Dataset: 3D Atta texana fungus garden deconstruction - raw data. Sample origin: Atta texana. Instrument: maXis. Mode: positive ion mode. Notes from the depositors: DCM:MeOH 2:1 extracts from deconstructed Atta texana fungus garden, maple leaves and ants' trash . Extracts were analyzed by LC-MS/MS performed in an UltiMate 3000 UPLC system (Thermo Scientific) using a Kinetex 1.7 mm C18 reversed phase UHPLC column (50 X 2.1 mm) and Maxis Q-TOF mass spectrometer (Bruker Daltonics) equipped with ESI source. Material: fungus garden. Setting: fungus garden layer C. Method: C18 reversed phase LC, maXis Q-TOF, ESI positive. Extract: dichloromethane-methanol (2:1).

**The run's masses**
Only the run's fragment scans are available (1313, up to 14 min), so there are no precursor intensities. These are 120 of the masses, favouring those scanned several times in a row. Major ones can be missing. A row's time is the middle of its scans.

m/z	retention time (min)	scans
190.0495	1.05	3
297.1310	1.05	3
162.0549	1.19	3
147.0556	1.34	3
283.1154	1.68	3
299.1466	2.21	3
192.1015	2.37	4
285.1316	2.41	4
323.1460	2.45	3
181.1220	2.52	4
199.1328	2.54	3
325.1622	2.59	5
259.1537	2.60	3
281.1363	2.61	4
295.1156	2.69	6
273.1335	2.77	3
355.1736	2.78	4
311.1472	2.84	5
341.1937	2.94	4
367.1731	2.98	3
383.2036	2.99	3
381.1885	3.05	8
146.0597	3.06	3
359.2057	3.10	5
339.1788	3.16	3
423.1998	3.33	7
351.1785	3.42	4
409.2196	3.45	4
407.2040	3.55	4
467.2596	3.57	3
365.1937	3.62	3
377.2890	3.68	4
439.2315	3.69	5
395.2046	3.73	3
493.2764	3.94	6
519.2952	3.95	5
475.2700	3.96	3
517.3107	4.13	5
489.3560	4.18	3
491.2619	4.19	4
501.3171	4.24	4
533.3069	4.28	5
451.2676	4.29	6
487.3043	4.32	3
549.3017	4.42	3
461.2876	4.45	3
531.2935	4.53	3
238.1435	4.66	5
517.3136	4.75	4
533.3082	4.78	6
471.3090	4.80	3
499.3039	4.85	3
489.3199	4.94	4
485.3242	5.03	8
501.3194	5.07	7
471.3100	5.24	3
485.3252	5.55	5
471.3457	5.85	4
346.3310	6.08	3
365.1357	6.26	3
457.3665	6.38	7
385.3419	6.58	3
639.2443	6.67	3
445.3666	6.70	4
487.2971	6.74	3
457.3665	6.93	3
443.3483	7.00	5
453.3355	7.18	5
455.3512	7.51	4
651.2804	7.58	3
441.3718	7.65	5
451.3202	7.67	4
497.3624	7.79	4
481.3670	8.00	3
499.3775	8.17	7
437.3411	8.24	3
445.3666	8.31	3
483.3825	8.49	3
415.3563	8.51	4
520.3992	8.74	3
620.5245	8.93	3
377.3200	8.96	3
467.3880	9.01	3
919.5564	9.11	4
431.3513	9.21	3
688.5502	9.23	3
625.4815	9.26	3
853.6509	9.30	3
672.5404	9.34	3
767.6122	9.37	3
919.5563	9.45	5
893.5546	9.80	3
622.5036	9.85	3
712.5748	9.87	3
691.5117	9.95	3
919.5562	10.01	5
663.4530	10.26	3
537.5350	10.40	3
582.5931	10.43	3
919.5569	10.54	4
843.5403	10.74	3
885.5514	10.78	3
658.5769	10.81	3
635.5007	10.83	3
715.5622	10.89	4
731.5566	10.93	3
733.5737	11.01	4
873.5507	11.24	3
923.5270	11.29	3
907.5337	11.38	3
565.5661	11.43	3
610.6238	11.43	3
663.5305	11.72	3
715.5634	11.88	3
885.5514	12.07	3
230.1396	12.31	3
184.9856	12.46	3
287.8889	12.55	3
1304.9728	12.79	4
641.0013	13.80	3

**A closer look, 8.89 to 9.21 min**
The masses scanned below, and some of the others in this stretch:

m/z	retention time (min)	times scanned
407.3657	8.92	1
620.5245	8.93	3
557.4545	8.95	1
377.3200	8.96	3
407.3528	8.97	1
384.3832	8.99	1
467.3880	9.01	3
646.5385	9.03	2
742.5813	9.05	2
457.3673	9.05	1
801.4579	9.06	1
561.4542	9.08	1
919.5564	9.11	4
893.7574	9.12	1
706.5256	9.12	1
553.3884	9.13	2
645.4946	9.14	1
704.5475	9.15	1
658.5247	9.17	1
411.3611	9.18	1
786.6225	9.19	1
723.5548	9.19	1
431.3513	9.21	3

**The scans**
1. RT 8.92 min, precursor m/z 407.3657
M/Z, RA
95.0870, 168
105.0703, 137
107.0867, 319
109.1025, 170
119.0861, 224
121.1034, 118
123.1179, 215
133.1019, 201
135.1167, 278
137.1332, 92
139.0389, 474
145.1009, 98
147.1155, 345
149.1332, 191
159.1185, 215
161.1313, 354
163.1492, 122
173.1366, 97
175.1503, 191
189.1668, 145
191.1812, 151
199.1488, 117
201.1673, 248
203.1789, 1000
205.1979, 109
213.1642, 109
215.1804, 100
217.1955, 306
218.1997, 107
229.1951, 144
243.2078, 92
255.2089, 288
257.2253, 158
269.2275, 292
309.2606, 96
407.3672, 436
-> Ion formula C30H47+; adduct and structure open. This scan alone may not settle the call.

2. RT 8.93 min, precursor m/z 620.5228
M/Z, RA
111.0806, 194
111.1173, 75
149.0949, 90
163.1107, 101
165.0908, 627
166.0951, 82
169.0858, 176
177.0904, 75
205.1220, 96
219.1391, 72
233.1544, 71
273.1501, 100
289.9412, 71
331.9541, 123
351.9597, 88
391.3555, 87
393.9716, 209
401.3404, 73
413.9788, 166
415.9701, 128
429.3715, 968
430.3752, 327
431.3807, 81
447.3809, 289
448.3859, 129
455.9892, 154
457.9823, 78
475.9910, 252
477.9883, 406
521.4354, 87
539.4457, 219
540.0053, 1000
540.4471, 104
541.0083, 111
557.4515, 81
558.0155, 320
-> Tentative composition C38H70NO5+. Some main peaks are unassigned, so the spectrum may be mixed.

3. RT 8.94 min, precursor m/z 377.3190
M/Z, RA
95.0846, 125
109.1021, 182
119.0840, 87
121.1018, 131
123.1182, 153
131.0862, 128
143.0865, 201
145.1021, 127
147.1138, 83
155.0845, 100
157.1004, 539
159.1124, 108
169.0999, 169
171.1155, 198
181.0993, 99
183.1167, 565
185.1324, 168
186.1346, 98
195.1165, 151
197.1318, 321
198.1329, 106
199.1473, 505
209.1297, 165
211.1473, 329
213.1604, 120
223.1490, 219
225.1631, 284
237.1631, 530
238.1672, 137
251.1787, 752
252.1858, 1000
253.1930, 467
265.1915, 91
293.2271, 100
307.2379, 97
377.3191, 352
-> Tentative composition C28H41+. Confidence 0.73.
Peak assignments:
- 95.0846 C7H11+
- 109.1021 C8H13+
- 131.0862 C10H11+
- 155.0845 C12H11+
- 157.1004 C12H13+
- 183.1167 C14H15+
- 185.1324 C14H17+
- 195.1165 C15H15+
- 197.1318 C15H17+
- 199.1473 C15H19+
- 211.1473 C16H19+
- 223.1490 C17H19+
- 225.1631 C17H21+
- 237.1631 C18H21+
- 251.1787 C19H23+
- 252.1858 C19H24+•
- 293.2271 C22H29+
- 377.3191 C28H41+ (precursor)
Candidates, with the chance of each:
- CC(C)C(C)C=CC(C)C1CC=C2C3=C(CCC21C)C1(C)CCC(O)CC1=CC3 as [M+H-H2O]+ (8%)
- CC(C)C(C)C=CC(C)C1CCC2C3=CC=C4C=CCCC4(C)C3=CCC21C as [M+H]+ (7%)
- something else (85%)

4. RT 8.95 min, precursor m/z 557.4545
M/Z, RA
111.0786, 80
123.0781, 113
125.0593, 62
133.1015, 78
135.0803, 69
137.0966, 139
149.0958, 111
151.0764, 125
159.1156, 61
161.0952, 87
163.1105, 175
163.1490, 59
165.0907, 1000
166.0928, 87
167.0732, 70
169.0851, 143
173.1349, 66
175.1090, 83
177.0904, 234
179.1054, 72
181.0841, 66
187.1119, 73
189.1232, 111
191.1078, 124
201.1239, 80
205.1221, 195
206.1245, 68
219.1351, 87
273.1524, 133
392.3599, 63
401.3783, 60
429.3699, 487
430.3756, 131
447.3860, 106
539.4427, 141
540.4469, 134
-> Ion formula C36H61O4+; adduct and structure open. This scan alone may not settle the call. Confidence 0.96.
Peak assignments:
- 125.0593 C7H9O2+
- 135.0803 C9H11O+
- 137.0966 C9H13O+
- 149.0958 C10H13O+
- 161.0952 C11H13O+
- 165.0907 C10H13O2+
- 169.0851 C9H13O3+
- 177.0904 C11H13O2+
- 187.1119 C13H15O+
- 205.1221 C13H17O2+
- 401.3783 C28H49O+
- 539.4427 C36H59O3+

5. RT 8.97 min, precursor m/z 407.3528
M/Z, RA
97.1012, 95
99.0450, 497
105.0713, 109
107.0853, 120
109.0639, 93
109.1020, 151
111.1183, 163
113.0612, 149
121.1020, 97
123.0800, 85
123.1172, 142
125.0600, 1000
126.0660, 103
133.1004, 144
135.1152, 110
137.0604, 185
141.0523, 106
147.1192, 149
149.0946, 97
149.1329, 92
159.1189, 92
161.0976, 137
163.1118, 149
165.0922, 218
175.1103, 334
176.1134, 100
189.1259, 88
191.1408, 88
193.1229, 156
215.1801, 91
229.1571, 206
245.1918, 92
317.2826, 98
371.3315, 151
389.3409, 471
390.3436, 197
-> Tentative composition C26H47O3+. This scan alone may not settle the call. Confidence 0.56.
Peak assignments:
- 97.1012 C7H13+
- 107.0853 C8H11+
- 109.0639 C7H9O+
- 109.1020 C8H13+
- 123.0800 C8H11O+
- 123.1172 C9H15+
- 125.0600 C7H9O2+
- 137.0604 C8H9O2+
- 149.1329 C11H17+
- 163.1118 C11H15O+
- 193.1229 C12H17O2+
- 215.1801 C16H23+
- 317.2826 C22H37O+
- 371.3315 C26H43O+
- 389.3409 C26H45O2+

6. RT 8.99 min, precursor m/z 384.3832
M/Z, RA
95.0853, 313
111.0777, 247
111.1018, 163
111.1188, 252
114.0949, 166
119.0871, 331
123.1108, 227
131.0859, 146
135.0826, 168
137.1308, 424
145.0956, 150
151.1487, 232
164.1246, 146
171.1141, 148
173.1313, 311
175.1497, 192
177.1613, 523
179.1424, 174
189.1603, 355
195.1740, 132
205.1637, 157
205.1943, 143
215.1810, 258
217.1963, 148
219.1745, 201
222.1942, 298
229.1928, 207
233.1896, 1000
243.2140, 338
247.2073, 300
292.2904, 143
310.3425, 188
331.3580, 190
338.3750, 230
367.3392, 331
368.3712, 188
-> Tentative composition C24H50NO2+. Some main peaks are unassigned, so the spectrum may be mixed.

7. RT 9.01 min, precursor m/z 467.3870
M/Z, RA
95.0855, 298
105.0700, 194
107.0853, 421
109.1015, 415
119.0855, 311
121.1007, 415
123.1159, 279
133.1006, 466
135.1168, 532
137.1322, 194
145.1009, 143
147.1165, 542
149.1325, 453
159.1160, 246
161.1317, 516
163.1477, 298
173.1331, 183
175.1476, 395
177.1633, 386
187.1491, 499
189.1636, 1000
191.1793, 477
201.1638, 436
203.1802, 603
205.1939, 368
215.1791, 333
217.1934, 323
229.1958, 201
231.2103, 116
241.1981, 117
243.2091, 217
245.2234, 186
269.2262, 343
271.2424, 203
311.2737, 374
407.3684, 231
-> Ion formula C32H51O2+; adduct and structure open. Confidence 1.00.
Peak assignments:
- 95.0855 C7H11+
- 105.0700 C8H9+
- 107.0853 C8H11+
- 109.1015 C8H13+
- 119.0855 C9H11+
- 123.1159 C9H15+
- 135.1168 C10H15+
- 137.1322 C10H17+
- 149.1325 C11H17+
- 159.1160 C12H15+
- 161.1317 C12H17+
- 163.1477 C12H19+
- 175.1476 C13H19+
- 177.1633 C13H21+
- 189.1636 C14H21+
- 191.1793 C14H23+
- 201.1638 C15H21+
- 203.1802 C15H23+
- 205.1939 C15H25+
- 215.1791 C16H23+
- 229.1958 C17H25+
- 231.2103 C17H27+
- 269.2262 C20H29+
- 271.2424 C20H31+
- 311.2737 C23H35+
- 407.3684 C30H47+

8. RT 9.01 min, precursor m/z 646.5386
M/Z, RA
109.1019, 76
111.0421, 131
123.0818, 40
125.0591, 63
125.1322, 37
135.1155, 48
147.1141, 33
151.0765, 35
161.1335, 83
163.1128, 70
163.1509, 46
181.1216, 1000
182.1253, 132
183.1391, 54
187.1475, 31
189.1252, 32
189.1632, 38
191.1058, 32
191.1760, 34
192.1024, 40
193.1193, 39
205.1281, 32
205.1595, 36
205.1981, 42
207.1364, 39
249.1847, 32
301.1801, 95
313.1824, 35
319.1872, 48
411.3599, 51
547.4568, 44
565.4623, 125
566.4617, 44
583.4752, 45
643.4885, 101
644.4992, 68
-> Tentative composition C40H72NO5+. Confidence 0.51.
Peak assignments:
- 109.1019 C8H13+
- 125.0591 C7H9O2+
- 181.1216 C11H17O2+
- 301.1801 C19H25O3+
- 411.3599 C29H47O+
- 565.4623 C38H61O3+

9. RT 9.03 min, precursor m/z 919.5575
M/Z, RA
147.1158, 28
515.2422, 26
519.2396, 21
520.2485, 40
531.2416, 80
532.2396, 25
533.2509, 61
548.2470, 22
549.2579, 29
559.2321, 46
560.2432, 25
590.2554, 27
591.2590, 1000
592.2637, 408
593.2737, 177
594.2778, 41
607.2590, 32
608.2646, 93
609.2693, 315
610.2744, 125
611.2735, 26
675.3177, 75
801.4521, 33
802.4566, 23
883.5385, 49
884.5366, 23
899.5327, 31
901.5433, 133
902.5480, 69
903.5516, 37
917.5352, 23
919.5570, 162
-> Tentative composition C55H75N4O8+. Confidence 0.58.
Peak assignments:
- 520.2485 C34H34NO4+
- 533.2509 C32H37O7+
- 591.2590 C35H35N4O5+
- 593.2737 C35H37N4O5+
- 608.2646 C37H38NO7+
- 609.2693 C35H37N4O6+
- 675.3177 C40H43N4O6+
- 883.5385 C55H71N4O6+
- 901.5433 C55H73N4O7+
- 919.5570 C55H75N4O8+ (precursor)

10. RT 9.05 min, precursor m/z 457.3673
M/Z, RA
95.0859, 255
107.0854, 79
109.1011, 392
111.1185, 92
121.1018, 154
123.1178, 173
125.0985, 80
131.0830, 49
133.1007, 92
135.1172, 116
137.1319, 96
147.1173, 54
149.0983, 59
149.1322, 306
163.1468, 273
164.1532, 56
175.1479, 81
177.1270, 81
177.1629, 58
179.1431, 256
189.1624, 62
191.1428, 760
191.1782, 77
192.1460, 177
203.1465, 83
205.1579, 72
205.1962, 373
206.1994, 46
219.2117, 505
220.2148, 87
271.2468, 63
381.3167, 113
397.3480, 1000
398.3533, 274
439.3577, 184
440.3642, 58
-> C30H49O3+; most likely C30H48O3 as [M+H]+. No structure assigned. Confidence 0.97.
Peak assignments:
- 95.0859 C7H11+
- 107.0854 C8H11+
- 109.1011 C8H13+
- 135.1172 C10H15+
- 137.1319 C10H17+
- 149.1322 C11H17+
- 175.1479 C13H19+
- 177.1270 C12H17O+
- 177.1629 C13H21+
- 179.1431 C12H19O+
- 191.1428 C13H19O+
- 205.1579 C14H21O+
- 381.3167 C27H41O+
- 397.3480 C28H45O+
- 439.3577 C30H47O2+

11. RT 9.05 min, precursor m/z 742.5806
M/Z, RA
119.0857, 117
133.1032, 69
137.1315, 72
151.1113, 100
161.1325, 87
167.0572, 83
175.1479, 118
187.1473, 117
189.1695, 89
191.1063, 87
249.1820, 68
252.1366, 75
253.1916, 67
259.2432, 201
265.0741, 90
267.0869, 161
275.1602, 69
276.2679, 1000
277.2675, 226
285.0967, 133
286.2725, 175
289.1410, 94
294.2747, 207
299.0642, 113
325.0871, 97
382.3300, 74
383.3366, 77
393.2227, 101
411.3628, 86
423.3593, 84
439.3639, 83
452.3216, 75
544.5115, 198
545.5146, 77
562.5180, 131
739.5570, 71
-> Probably HexCer 36:2;O3, C42H79NO9, as [M+H]+. Confidence 0.75.
Peak assignments:
- 119.0857 C9H11+
- 137.1315 C10H17+
- 151.1113 C10H15O+
- 161.1325 C12H17+
- 175.1479 C13H19+
- 187.1473 C14H19+
- 191.1063 C12H15O2+
- 259.2432 C19H31+
- 267.0869 C13H15O6+
- 276.2679 C19H34N+
- 285.0967 C13H17O7+
- 286.2725 C17H36NO2+
- 382.3300 C23H44NO3+
- 452.3216 C22H46NO8+
- 562.5180 C36H68NO3+

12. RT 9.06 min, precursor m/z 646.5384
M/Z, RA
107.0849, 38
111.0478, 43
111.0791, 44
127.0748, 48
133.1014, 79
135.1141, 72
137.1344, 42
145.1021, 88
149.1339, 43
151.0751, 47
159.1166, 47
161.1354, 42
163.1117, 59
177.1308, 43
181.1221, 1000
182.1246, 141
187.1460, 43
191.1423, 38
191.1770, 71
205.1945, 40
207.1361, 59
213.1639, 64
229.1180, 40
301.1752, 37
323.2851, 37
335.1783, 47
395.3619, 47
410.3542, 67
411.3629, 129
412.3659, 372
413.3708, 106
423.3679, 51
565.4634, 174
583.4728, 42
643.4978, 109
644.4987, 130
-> Tentative composition C40H72NO5+. Confidence 0.83.
Peak assignments:
- 127.0748 C7H11O2+
- 151.0751 C9H11O2+
- 159.1166 C12H15+
- 163.1117 C11H15O+
- 181.1221 C11H17O2+
- 213.1639 C16H21+
- 411.3629 C29H47O+
- 565.4634 C38H61O3+
- 583.4728 C38H63O4+

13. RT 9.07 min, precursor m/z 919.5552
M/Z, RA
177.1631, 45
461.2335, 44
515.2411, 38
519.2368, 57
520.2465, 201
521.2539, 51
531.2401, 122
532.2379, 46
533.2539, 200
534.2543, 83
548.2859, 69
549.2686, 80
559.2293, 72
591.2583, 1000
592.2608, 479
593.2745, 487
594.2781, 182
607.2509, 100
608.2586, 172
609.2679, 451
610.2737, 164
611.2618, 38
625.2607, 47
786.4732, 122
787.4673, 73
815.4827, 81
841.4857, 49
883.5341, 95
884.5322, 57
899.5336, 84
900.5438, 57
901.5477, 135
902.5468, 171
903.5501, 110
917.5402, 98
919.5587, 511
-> C55H75N4O8+; most likely C55H74N4O8 as [M+H]+. No structure assigned. This scan alone may not settle the call. Confidence 0.71.
Peak assignments:
- 177.1631 C13H21+
- 549.2686 C30H37N4O6+
- 559.2293 C33H35O8+
- 591.2583 C35H35N4O5+
- 593.2745 C35H37N4O5+
- 609.2679 C35H37N4O6+
- 786.4732 C51H64NO6+
- 841.4857 C52H65N4O6+
- 883.5341 C55H71N4O6+
- 901.5477 C55H73N4O7+
- 919.5587 C55H75N4O8+ (precursor)

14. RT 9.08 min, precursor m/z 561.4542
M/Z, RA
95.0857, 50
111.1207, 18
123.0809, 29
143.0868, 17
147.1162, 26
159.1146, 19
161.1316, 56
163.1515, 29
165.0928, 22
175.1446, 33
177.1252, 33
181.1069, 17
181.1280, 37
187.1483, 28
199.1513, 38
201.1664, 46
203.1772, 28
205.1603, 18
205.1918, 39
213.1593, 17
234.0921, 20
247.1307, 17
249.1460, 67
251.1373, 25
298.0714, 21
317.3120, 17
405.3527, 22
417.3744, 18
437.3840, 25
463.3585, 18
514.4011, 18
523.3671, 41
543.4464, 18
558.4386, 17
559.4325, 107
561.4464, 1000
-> Fragments with one fitting formula: 161.1316 C12H17+, 123.0809 C8H11O+, 95.0857 C7H11+. No formula scored well. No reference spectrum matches.

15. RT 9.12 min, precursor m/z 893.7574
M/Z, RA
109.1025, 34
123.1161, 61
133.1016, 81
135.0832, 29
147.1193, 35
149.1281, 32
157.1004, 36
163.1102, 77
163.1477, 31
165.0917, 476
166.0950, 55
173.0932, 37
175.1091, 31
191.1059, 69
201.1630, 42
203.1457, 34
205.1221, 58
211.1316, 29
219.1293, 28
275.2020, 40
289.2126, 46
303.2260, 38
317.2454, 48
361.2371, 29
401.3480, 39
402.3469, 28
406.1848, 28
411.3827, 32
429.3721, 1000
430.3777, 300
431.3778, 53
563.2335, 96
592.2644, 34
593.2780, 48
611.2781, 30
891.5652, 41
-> Ion formula C58H101O6+; adduct and structure open. This scan alone may not settle the call. Confidence 0.94.
Peak assignments:
- 123.1161 C9H15+
- 165.0917 C10H13O2+
- 191.1059 C12H15O2+
- 201.1630 C15H21+
- 205.1221 C13H17O2+
- 429.3721 C29H49O2+

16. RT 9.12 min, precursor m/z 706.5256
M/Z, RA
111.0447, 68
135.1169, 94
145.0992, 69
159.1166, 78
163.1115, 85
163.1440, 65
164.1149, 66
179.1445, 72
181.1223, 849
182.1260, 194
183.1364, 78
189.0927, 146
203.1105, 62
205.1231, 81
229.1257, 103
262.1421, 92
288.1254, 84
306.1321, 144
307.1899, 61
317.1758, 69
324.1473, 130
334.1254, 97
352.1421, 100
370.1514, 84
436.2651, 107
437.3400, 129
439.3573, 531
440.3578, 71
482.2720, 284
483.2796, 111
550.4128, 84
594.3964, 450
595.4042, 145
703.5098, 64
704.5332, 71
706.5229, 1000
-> Fragments with one fitting formula: 163.1440 C7H19N2O2+, 159.1166 C12H15+, 135.1169 C10H15+, 111.0447 C6H7O2+. No formula scored well. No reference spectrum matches.

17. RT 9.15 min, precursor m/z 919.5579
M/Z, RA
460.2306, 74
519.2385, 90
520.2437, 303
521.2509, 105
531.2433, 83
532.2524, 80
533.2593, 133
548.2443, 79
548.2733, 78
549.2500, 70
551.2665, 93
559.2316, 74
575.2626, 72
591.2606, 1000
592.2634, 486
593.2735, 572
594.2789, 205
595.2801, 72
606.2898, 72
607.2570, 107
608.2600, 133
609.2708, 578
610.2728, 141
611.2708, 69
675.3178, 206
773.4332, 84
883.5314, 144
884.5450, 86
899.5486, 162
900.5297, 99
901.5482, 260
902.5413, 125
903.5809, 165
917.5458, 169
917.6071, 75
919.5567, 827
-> Tentative composition C55H75N4O8+. Confidence 0.58.
Peak assignments:
- 520.2437 C29H34N3O6+
- 521.2509 C31H37O7+
- 531.2433 C26H35N4O8+
- 533.2593 C26H37N4O8+
- 548.2443 C35H34NO5+
- 548.2733 C31H38N3O6+
- 551.2665 C33H35N4O4+
- 591.2606 C35H35N4O5+
- 593.2735 C35H37N4O5+
- 607.2570 C35H35N4O6+
- 608.2600 C35H36N4O6+•
- 609.2708 C35H37N4O6+
- 675.3178 C40H43N4O6+
- 773.4332 C52H57N2O4+
- 883.5314 C55H71N4O6+
- 901.5482 C55H73N4O7+
- 919.5567 C55H75N4O8+ (precursor)

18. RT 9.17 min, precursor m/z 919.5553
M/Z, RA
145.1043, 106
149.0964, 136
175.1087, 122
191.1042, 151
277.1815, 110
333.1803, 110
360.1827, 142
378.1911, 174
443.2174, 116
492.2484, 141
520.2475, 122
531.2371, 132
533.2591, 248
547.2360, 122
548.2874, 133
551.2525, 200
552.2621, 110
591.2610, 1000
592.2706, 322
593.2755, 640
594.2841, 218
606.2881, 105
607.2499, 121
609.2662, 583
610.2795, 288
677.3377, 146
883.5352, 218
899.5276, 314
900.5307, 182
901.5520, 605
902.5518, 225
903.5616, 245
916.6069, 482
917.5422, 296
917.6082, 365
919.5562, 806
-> C55H75N4O8+; most likely C55H74N4O8 as [M+H]+. No structure assigned. This scan alone may not settle the call. Confidence 0.70.
Peak assignments:
- 149.0964 C10H13O+
- 191.1042 C10H13N3O+•
- 277.1815 C20H23N+•
- 333.1803 C18H25N2O4+
- 360.1827 C23H24N2O2+•
- 378.1911 C20H28NO6+
- 443.2174 C24H31N2O6+
- 492.2484 C28H34N3O5+
- 520.2475 C34H34NO4+
- 533.2591 C26H37N4O8+
- 547.2360 C33H31N4O4+
- 551.2525 C34H35N2O5+
- 552.2621 C34H36N2O5+•
- 591.2610 C35H35N4O5+
- 592.2706 C37H38NO6+
- 593.2755 C35H37N4O5+
- 594.2841 C37H40NO6+
- 610.2795 C37H40NO7+
- 677.3377 C42H47NO7+•
- 883.5352 C55H71N4O6+
- 902.5518 C55H74N4O7+•
- 919.5562 C55H75N4O8+ (precursor)

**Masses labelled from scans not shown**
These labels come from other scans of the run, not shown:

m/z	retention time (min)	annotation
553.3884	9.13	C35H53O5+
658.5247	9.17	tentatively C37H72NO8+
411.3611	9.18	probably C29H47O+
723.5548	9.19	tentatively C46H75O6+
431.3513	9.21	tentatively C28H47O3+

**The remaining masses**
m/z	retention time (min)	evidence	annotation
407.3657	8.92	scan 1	probably C30H47+
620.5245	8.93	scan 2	tentatively C38H70NO5+ (the spectrum may be mixed)
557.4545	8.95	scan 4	probably C36H61O4+
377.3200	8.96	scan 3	tentatively C28H41+
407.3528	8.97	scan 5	tentatively C26H47O3+
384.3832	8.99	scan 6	tentatively C24H50NO2+ (the spectrum may be mixed)
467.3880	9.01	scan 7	C32H51O2+
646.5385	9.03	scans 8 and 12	tentatively C40H72NO5+
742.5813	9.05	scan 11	likely HexCer 36:2;O3, C42H79NO9 [M+H]+
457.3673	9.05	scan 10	probably C30H48O3 [M+H]+
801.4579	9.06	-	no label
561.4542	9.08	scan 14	no label
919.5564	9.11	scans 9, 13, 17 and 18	probably C55H74N4O8 [M+H]+
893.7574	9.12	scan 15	probably C58H101O6+
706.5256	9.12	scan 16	no label
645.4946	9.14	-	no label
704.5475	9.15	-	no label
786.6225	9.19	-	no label